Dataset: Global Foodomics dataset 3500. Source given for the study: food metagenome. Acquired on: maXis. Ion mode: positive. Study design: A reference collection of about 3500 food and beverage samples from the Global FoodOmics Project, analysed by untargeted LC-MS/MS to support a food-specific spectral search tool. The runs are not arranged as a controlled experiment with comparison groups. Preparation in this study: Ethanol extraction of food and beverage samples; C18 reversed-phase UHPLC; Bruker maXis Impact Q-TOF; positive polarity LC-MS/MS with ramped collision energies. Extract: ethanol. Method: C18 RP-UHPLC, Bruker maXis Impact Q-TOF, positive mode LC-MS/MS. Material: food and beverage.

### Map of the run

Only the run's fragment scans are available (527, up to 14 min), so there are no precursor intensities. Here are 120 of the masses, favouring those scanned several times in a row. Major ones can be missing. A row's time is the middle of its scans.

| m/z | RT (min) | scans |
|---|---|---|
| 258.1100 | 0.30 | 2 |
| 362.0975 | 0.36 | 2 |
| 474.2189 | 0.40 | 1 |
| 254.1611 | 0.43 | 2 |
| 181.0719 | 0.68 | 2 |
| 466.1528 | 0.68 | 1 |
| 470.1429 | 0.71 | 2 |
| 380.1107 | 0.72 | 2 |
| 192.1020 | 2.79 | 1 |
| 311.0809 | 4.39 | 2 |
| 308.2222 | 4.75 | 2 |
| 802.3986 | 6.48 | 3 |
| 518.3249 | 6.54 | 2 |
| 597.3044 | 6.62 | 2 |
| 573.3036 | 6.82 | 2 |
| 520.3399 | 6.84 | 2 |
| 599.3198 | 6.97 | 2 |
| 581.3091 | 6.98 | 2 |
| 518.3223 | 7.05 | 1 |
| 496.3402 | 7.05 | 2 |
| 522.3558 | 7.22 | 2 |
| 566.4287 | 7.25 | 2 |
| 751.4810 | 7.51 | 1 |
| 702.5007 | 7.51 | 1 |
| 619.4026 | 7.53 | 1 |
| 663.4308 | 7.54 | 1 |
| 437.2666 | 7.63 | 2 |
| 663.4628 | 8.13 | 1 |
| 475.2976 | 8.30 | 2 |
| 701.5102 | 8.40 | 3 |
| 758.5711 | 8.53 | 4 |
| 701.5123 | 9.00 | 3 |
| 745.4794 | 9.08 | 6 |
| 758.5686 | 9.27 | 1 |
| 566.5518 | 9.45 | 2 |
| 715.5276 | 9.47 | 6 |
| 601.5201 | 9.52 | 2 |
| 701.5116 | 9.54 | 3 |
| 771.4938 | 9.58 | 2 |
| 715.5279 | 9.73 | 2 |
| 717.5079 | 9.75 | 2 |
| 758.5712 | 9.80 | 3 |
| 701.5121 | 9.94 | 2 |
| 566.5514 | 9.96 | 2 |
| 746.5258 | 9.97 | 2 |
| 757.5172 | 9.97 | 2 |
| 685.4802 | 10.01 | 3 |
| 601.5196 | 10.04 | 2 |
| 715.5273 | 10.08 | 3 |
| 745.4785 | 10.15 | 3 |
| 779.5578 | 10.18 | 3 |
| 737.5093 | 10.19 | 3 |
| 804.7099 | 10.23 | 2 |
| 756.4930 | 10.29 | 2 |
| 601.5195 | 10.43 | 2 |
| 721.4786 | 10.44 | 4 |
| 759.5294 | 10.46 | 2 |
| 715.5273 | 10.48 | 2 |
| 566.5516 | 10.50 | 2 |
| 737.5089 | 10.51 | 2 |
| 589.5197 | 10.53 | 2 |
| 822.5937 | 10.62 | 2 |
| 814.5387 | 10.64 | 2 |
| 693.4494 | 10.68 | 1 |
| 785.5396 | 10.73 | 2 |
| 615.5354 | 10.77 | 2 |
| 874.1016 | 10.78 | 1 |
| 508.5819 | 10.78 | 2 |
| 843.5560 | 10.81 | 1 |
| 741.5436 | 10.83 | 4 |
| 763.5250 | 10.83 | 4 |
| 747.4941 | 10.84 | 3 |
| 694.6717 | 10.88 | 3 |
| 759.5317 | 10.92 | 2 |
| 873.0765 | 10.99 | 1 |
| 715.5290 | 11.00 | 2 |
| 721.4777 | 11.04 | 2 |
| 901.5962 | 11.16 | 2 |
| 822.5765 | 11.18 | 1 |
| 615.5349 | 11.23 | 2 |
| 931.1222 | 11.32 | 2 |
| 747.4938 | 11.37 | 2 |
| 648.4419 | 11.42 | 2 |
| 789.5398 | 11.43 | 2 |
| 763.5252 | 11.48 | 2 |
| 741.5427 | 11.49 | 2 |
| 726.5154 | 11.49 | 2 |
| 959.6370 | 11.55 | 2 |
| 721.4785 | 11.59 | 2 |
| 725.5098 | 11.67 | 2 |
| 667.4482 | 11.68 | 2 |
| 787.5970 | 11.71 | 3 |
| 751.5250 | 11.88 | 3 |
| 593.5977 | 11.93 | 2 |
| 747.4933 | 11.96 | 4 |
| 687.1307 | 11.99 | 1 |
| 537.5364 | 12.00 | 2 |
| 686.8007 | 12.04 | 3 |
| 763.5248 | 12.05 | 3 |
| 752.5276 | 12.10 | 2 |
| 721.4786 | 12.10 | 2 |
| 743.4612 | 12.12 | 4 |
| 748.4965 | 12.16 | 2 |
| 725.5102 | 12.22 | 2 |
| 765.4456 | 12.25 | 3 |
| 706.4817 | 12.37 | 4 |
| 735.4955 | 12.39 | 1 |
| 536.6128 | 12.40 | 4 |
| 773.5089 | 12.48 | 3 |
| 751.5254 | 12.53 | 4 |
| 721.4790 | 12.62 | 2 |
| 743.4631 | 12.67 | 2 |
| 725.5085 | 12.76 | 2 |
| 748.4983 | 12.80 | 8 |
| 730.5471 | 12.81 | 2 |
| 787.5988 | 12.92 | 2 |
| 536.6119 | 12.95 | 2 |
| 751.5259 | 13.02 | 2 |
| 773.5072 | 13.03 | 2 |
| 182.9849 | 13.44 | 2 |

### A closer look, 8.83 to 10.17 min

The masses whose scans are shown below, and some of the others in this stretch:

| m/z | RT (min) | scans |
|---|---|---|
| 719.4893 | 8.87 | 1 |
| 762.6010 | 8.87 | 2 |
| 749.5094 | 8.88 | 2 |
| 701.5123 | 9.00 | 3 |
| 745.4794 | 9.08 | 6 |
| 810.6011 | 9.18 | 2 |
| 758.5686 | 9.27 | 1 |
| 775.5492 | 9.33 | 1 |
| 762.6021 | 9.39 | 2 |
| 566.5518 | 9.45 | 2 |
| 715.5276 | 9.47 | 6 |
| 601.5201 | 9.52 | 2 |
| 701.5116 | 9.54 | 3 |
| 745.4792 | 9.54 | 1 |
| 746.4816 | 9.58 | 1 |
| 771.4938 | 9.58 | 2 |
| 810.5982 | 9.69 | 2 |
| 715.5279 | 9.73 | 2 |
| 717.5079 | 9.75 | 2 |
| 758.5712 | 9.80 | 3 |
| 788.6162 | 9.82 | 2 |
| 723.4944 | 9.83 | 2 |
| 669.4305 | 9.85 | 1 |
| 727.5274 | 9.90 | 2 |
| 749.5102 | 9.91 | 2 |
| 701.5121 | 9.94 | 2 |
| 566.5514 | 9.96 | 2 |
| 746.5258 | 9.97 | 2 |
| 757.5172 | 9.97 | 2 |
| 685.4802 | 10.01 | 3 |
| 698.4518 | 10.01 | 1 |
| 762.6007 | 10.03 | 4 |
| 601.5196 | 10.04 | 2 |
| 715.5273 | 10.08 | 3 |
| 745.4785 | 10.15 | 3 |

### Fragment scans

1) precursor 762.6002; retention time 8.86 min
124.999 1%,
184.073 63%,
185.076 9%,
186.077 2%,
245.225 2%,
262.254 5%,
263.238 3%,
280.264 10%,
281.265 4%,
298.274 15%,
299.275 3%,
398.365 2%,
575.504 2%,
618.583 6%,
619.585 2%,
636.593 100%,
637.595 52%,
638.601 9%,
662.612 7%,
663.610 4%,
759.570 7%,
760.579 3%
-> phosphatidylcholine; PC 34:0; C42H84NO8P; [M+H]+.
Fragment ions:
- 636.593: C40H78NO4+
- 618.583: C40H76NO3+
- 298.274: C18H36NO2+
- 280.264: C18H34NO+
- 262.254: C18H32N+
- 184.073: C5H15NO4P+

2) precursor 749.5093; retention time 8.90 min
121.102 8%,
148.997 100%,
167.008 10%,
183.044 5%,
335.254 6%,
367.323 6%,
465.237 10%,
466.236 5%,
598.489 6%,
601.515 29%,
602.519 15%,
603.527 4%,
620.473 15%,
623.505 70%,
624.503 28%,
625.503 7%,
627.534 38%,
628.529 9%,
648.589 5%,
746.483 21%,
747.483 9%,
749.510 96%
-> Ion C41H75NaO8P+, likely [M+Na]+ of C41H75O8P; structure open. Likely class: Glycerophospholipids.
Fragment ions:
- 749.510: precursor
- 627.534: C39H72NaO4+
- 601.515: C37H70NaO4+
- 465.237: C23H39NaO6P+
- 335.254: C19H36NaO3+
- 183.044: C12H7O2+
- 167.008: C2H9NaO5P+
- 148.997: C2H7NaO4P+
- 121.102: C9H13+

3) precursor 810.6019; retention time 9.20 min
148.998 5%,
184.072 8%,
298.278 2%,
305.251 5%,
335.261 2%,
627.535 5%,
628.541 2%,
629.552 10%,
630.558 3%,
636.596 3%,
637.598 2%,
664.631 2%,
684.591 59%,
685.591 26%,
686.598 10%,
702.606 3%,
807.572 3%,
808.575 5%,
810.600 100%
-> Probably PC 38:4, C46H84NO8P, as [M+H]+.
Fragment ions:
- 810.600: precursor
- 685.591: C41H82O5P+
- 684.591: C44H78NO4+
- 629.552: C41H73O4+
- 627.535: C41H71O4+

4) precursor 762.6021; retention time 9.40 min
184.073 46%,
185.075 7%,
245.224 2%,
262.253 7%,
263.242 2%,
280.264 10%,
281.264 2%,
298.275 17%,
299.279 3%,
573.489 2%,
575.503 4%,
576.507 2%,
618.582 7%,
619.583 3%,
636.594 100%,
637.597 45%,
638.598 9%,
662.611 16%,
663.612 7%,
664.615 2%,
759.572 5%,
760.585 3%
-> Tentative composition C42H85NO8P+. This spectrum alone may not be enough to confirm it.
Fragment ions:
- 636.594: C40H78NO4+
- 618.582: C40H76NO3+
- 298.275: C18H36NO2+
- 280.264: C18H34NO+
- 262.253: C18H32N+
- 184.073: C5H15NO4P+

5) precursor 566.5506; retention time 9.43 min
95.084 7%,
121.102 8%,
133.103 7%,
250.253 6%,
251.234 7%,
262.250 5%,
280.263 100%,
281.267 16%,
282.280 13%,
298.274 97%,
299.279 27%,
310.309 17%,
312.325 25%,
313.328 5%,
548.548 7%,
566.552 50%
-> Tentative composition C36H72NO3+. This spectrum alone may not be enough to confirm it.
Fragment ions:
- 566.552: precursor
- 312.325: C20H42NO+
- 310.309: C20H40NO+
- 298.274: C18H36NO2+
- 282.280: C18H36NO+
- 280.263: C18H34NO+
- 250.253: C17H32N+
- 121.102: C9H13+

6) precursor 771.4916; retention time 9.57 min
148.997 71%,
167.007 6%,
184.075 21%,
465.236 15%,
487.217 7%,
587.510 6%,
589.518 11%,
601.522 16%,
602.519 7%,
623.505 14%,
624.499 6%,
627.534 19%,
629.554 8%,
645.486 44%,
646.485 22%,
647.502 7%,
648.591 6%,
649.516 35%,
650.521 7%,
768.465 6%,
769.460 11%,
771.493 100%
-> Tentative composition C43H73NaO8P+. This ion alone may not settle the call.
Fragment ions:
- 771.493: precursor
- 649.516: C41H70NaO4+
- 647.502: C41H68NaO4+
- 623.505: C41H67O4+
- 465.236: C23H39NaO6P+
- 167.007: C2H9NaO5P+
- 148.997: C2H7NaO4P+

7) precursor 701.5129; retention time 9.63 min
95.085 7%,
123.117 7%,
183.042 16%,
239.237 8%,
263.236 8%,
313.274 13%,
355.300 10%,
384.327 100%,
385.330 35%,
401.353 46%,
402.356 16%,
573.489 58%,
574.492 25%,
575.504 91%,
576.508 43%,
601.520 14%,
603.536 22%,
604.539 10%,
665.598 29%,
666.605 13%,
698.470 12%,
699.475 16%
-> The ion is C39H74O8P+. Likely class: Glycerophospholipids.
Fragment ions:
- 603.536: C39H71O4+ (loss of H3PO4)
- 601.520: C39H69O4+
- 575.504: C37H67O4+
- 573.489: C37H65O4+
- 355.300: C25H39O+
- 313.274: C19H37O3+
- 239.237: C16H31O+
- 183.042: C5H12O5P+
- 123.117: C9H15+
- 95.085: C7H11+

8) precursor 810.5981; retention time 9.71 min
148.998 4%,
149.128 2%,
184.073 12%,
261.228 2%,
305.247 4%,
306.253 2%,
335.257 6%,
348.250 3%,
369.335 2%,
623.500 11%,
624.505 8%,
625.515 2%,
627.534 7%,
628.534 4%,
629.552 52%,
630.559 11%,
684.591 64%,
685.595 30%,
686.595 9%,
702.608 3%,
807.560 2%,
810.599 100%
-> Ion C46H85NO8P+, likely [M+H]+ of C46H84NO8P; structure open. This scan alone may not settle the call.
Fragment ions:
- 810.599: precursor
- 684.591: C44H78NO4+
- 627.534: C41H71O4+
- 623.500: C34H72O7P+
- 335.257: C21H35O3+
- 305.247: C20H33O2+
- 184.073: C5H15NO4P+

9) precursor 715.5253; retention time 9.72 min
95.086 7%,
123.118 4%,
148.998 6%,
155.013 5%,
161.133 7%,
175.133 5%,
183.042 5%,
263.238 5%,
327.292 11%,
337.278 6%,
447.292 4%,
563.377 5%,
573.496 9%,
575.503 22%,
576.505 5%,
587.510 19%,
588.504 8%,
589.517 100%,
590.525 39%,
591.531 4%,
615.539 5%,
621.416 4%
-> Ion C40H76O8P+, likely [M+H]+ of C40H75O8P; structure open. Likely class: Glycerophospholipids.
Fragment ions:
- 590.525: C38H70O4+•
- 589.517: C38H69O4+
- 575.503: C37H67O4+
- 263.238: C18H31O+
- 183.042: C5H12O5P+
- 175.133: C9H19O3+
- 95.086: C7H11+

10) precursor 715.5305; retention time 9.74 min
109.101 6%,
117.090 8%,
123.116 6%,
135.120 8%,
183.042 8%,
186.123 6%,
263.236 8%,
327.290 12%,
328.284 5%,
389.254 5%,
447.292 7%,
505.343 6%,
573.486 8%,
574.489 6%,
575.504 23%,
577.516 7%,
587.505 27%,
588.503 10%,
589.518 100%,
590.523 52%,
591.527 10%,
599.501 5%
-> Ion C40H76O8P+, likely [M+H]+ of C40H75O8P; structure open. Likely class: Glycerophospholipids.
Fragment ions:
- 599.501: C39H67O4+
- 589.518: C38H69O4+
- 587.505: C38H67O4+
- 575.504: C37H67O4+
- 573.486: C37H65O4+
- 327.290: C20H39O3+
- 263.236: C18H31O+
- 183.042: C5H12O5P+
- 123.116: C9H15+
- 117.090: C6H13O2+
- 109.101: C8H13+

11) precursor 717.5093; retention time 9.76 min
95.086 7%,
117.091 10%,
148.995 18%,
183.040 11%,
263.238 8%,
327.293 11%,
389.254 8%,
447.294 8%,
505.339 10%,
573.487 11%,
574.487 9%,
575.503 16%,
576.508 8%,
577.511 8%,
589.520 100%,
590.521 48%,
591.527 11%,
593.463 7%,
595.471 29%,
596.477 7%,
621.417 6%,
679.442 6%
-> Tentative composition C39H74O9P+. This scan alone may not settle the call.
Possible structures for C39H73O9P [M+H]+ (probability):
- Phosphatidyl ethanol, CCCCCCC=CCCCCCCCC(=O)OC(COC(=O)CCCCCCCC=CCCCCCCCC)COP(=O)(O)OCCO: 0.11
- CCCCCC=CCC=CCCCCCCCC(=O)OC(COC(=O)CCCCCCCCCCCCCCC)COP(=O)(O)OCCO (in silico): 0.04
- something else: 0.85
Fragment ions:
- 595.471: C32H68O7P+
- 589.520: C38H69O4+
- 575.503: C37H67O4+
- 573.487: C37H65O4+
- 263.238: C18H31O+
- 117.091: C6H13O2+
- 95.086: C7H11+

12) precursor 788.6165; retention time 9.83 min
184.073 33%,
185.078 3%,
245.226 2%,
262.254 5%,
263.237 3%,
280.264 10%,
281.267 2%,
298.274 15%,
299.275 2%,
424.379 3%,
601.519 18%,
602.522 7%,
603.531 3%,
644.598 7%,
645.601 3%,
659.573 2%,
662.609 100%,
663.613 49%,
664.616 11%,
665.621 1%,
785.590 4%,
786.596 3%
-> Tentatively the lipid PC 36:1 (C44H86NO8P, [M+H]+).
Fragment ions:
- 662.609: C42H80NO4+
- 644.598: C42H78NO3+
- 298.274: C18H36NO2+
- 280.264: C18H34NO+
- 262.254: C18H32N+
- 184.073: C5H15NO4P+

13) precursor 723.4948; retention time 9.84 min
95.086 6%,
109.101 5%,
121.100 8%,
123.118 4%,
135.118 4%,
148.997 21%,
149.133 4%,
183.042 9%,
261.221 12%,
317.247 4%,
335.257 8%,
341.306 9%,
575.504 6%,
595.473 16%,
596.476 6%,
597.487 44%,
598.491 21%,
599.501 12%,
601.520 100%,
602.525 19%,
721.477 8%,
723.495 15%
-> Tentatively CCC=CCC=CCC=CCCCCCCCC(=O)OC(COC(=O)CCCCCCCC=CCC=CCCCCC)COP(=O)(O)OCC or a related isomer (C41H71O8P, [M+H]+).
Possible structures for C41H71O8P [M+H]+ (probability):
- CCC=CCC=CCC=CCCCCCCCC(=O)OC(COC(=O)CCCCCCCC=CCC=CCCCCC)COP(=O)(O)OCC: 0.34
- CCC=CCC=CCC=CCCCCCCCCCC(=O)OC(COC(=O)CCCCCCCC=CCC=CCCC)COP(=O)(O)OCC: 0.06
- something else: 0.60
Fragment ions:
- 723.495: precursor
- 601.520: C39H69O4+
- 599.501: C39H67O4+
- 595.473: C39H63O4+
- 575.504: C37H67O4+
- 341.306: C21H41O3+
- 335.257: C21H35O3+
- 317.247: C21H33O2+
- 261.221: C18H29O+
- 183.042: C5H12O5P+
- 135.118: C10H15+
- 109.101: C8H13+
- 95.086: C7H11+

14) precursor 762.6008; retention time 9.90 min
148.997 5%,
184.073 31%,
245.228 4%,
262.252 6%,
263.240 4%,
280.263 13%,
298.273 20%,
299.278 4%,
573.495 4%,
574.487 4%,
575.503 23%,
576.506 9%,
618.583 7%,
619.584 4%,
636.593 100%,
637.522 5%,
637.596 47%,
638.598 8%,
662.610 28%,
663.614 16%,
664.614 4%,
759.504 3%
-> Tentative composition C42H85NO8P+. This spectrum alone may not be enough to confirm it.
Fragment ions:
- 662.610: C42H80NO4+
- 636.593: C40H78NO4+
- 618.583: C40H76NO3+
- 298.273: C18H36NO2+
- 280.263: C18H34NO+
- 184.073: C5H15NO4P+

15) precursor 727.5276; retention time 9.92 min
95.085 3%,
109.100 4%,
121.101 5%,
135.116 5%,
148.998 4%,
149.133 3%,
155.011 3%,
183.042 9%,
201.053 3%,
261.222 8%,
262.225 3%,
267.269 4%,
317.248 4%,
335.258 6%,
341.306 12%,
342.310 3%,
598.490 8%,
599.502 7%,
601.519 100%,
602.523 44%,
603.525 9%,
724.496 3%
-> Ion C41H76O8P+, likely [M+H]+ of C41H75O8P; structure open. Likely class: Glycerophospholipids.
Fragment ions:
- 601.519: C39H69O4+
- 599.502: C39H67O4+
- 341.306: C21H41O3+
- 335.258: C21H35O3+
- 317.248: C21H33O2+
- 183.042: C5H12O5P+
- 135.116: C10H15+
- 121.101: C9H13+

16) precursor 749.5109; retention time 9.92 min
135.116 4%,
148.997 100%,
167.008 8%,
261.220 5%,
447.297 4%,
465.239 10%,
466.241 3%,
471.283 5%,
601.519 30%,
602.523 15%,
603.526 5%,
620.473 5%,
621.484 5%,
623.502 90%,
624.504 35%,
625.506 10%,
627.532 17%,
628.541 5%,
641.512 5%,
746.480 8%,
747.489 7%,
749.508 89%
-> Ion C41H75NaO8P+, likely [M+Na]+ of C41H75O8P; structure open. Likely class: Glycerophospholipids.
Fragment ions:
- 749.508: precursor
- 627.532: C39H72NaO4+
- 471.283: C23H45NaO6P+
- 465.239: C23H39NaO6P+
- 167.008: C2H9NaO5P+
- 148.997: C2H7NaO4P+
- 135.116: C10H15+

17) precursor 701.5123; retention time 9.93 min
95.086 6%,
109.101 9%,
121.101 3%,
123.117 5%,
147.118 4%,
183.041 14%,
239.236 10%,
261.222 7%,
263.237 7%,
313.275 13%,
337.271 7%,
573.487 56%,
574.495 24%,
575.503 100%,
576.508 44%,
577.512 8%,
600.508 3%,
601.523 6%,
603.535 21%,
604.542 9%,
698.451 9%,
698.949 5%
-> Tentatively 1-palmitoyl-2-linoleoyl-glycero-3-phosphoethanol, CCCCCC=CCC=CCCCCCCCC(=O)OC(COC(=O)CCCCCCCCCCCCCCC)COP(=O)(O)OCC or a related isomer (C39H73O8P, [M+H]+). Likely class: Glycerophospholipids.
Fragment ions:
- 603.535: C39H71O4+ (loss of H3PO4)
- 575.503: C37H67O4+
- 574.495: C37H66O4+•
- 573.487: C37H65O4+
- 313.275: C19H37O3+
- 263.237: C18H31O+
- 183.041: C5H12O5P+
- 123.117: C9H15+
- 109.101: C8H13+
- 95.086: C7H11+

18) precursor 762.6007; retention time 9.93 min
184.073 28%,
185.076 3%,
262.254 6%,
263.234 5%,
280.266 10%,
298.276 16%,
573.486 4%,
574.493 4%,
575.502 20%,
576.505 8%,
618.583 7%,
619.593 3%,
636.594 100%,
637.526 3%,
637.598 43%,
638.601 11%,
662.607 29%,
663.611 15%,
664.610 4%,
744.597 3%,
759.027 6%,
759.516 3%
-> Tentative composition C42H85NO8P+. This spectrum alone may not be enough to confirm it.
Fragment ions:
- 662.607: C42H80NO4+
- 636.594: C40H78NO4+
- 618.583: C40H76NO3+
- 184.073: C5H15NO4P+

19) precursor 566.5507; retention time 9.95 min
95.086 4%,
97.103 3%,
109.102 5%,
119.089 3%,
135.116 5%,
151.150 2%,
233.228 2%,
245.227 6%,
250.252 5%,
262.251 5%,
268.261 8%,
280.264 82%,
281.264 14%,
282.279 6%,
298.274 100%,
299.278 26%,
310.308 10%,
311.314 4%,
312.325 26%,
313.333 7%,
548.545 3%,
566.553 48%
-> Tentative composition C36H72NO3+. This spectrum alone may not be enough to confirm it.
Fragment ions:
- 566.553: precursor
- 312.325: C20H42NO+
- 298.274: C18H36NO2+
- 282.279: C18H36NO+
- 280.264: C18H34NO+
- 135.116: C10H15+
- 109.102: C8H13+
- 95.086: C7H11+

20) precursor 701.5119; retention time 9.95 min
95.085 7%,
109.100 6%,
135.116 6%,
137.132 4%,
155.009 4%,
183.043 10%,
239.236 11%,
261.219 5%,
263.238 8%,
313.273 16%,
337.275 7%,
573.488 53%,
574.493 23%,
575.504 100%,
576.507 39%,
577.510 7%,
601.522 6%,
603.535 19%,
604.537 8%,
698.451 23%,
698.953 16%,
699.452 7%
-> Tentatively 1-palmitoyl-2-linoleoyl-glycero-3-phosphoethanol, CCCCCC=CCC=CCCCCCCCC(=O)OC(COC(=O)CCCCCCCCCCCCCCC)COP(=O)(O)OCC or a related isomer (C39H73O8P, [M+H]+). Likely class: Glycerophospholipids.
Fragment ions:
- 603.535: C39H71O4+ (loss of H3PO4)
- 575.504: C37H67O4+
- 573.488: C37H65O4+
- 313.273: C19H37O3+
- 239.236: C16H31O+
- 183.043: C5H12O5P+
- 137.132: C10H17+
- 135.116: C10H15+
- 109.100: C8H13+
- 95.085: C7H11+

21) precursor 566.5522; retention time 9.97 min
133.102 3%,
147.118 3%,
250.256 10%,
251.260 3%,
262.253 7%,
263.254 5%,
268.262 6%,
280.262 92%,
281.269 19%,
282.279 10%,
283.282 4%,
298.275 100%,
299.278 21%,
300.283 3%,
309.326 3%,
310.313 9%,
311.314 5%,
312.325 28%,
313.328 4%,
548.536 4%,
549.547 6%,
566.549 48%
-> Formula candidates: C36H72NO3+, score 0.69. Top candidate: [M+H]+ of C36H71NO3. Under C36H72NO3+: assigned product ions: 312.325 C20H42NO+, 298.275 C18H36NO2+, 282.279 C18H36NO+, 280.262 C18H34NO+, 268.262 C17H34NO+, 262.253 C18H32N+.

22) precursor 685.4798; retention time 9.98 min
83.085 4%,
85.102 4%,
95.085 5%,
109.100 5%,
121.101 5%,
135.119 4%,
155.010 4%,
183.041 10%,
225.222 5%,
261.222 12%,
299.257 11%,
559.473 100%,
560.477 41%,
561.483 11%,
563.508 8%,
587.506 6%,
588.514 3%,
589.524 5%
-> Tentatively CCC=CCC=CCC=CCCCCCCCC(=O)OC(COC(=O)CCCCCCCCCCCCCC)COP(=O)(O)OCC or a related isomer (C38H69O8P, [M+H]+). Likely class: Glycerophospholipids.
Fragment ions:
- 559.473: C36H63O4+
- 299.257: C18H35O3+
- 261.222: C18H29O+
- 225.222: C15H29O+
- 183.041: C5H12O5P+
- 121.101: C9H13+
- 95.085: C7H11+
- 83.085: C6H11+

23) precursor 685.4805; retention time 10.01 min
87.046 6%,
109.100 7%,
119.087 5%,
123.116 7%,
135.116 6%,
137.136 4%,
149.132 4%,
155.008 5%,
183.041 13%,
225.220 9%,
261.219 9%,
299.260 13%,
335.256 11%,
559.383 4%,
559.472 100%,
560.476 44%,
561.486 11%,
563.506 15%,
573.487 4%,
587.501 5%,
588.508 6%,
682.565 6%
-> [M+H]+ of C38H69O8P; probably CCC=CCC=CCC=CCCCCCCCC(=O)OC(COC(=O)CCCCCCCCCCCCCCC)COP(=O)(O)OC or a near isomer. This scan alone may not settle the call.
Possible structures for C38H69O8P [M+H]+ (probability):
- CCC=CCC=CCC=CCCCCCCCC(=O)OC(COC(=O)CCCCCCCCCCCCCCC)COP(=O)(O)OC: 0.43
- something else: 0.57
Fragment ions:
- 587.501: C38H67O4+ (loss of H3PO4)
- 573.487: C37H65O4+
- 561.486: C36H65O4+
- 559.472: C36H63O4+
- 225.220: C15H29O+
- 183.041: C5H12O5P+
- 149.132: C11H17+

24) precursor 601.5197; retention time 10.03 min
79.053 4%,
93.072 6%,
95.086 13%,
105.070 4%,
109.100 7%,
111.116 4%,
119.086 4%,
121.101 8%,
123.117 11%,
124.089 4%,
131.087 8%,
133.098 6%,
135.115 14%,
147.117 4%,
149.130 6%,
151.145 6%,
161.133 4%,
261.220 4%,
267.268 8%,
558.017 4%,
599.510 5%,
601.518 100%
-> Tentative composition C39H69O4+.

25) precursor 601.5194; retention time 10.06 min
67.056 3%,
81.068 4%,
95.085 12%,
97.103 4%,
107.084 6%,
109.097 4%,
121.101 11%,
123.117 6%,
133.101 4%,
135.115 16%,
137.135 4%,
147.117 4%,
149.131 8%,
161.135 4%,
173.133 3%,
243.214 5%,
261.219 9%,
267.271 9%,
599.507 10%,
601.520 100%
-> Tentative composition C39H69O4+. This scan alone may not settle the call.

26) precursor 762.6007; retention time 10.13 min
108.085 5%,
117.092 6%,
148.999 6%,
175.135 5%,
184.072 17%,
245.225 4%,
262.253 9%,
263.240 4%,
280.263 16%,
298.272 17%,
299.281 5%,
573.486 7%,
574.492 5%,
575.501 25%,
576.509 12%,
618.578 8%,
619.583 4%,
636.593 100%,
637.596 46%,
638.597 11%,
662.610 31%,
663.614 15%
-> Tentative composition C42H85NO8P+. This spectrum alone may not be enough to confirm it.
Fragment ions:
- 662.610: C42H80NO4+
- 636.593: C40H78NO4+
- 576.509: C33H71NO4P+
- 280.263: C18H34NO+
- 262.253: C18H32N+
- 184.072: C5H15NO4P+
- 148.999: C4H6O4P+
- 117.092: C6H13O2+

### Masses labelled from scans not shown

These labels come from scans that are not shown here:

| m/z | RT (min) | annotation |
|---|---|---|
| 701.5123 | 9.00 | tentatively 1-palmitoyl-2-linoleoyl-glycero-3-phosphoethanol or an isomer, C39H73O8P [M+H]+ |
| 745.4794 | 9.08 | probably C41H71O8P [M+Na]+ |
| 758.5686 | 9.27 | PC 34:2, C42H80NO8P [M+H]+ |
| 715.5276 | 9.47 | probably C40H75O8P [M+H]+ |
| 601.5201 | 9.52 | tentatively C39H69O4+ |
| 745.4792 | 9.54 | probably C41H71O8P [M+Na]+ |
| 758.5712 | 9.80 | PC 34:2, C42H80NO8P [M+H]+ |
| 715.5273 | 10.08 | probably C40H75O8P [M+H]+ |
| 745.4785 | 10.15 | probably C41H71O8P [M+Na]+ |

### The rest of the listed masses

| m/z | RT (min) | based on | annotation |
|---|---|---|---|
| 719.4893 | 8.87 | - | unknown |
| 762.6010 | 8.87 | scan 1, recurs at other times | PC 34:0, C42H84NO8P [M+H]+ (perhaps background, or a peak's tail) |
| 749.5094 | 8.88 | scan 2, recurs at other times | probably C41H75O8P [M+Na]+ (perhaps background, or a peak's tail) |
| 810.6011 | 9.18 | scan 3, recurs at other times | likely PC 38:4, C46H84NO8P [M+H]+ (perhaps background, or a peak's tail) |
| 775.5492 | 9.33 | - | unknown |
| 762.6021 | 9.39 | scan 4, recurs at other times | tentatively C42H85NO8P+ (perhaps background, or a peak's tail) |
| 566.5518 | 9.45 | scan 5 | tentatively C36H72NO3+ |
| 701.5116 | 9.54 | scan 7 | C39H74O8P+ |
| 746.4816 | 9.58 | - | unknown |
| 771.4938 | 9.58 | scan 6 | tentatively C43H73NaO8P+ |
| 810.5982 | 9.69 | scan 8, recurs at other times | probably C46H84NO8P [M+H]+ (perhaps background, or a peak's tail) |
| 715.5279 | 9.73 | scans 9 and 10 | probably C40H75O8P [M+H]+ |
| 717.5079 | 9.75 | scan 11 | tentatively C39H74O9P+ |
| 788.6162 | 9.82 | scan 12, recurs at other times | tentatively PC 36:1, C44H86NO8P [M+H]+ (perhaps background, or a peak's tail) |
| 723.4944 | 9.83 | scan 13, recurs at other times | tentatively CCC=CCC=CCC=CCCCCCCCC(=O)OC(COC(=O)CCCCCCCC=CCC=CCCCCC)COP(=O)(O)OCC or an isomer, C41H71O8P [M+H]+ (perhaps background, or a peak's tail) |
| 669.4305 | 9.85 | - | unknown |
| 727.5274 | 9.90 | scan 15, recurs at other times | probably C41H75O8P [M+H]+ (perhaps background, or a peak's tail) |
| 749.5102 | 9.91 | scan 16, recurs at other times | probably C41H75O8P [M+Na]+ (perhaps background, or a peak's tail) |
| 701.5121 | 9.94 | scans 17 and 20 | tentatively 1-palmitoyl-2-linoleoyl-glycero-3-phosphoethanol or an isomer, C39H73O8P [M+H]+ |
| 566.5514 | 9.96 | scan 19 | tentatively C36H72NO3+ |
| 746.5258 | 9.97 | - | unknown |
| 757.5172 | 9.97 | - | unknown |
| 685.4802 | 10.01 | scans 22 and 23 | likely CCC=CCC=CCC=CCCCCCCCC(=O)OC(COC(=O)CCCCCCCCCCCCCCC)COP(=O)(O)OC or an isomer, C38H69O8P [M+H]+ |
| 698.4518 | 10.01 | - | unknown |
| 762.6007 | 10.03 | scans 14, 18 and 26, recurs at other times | tentatively C42H85NO8P+ (perhaps background, or a peak's tail) |
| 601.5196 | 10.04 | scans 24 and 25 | tentatively C39H69O4+ |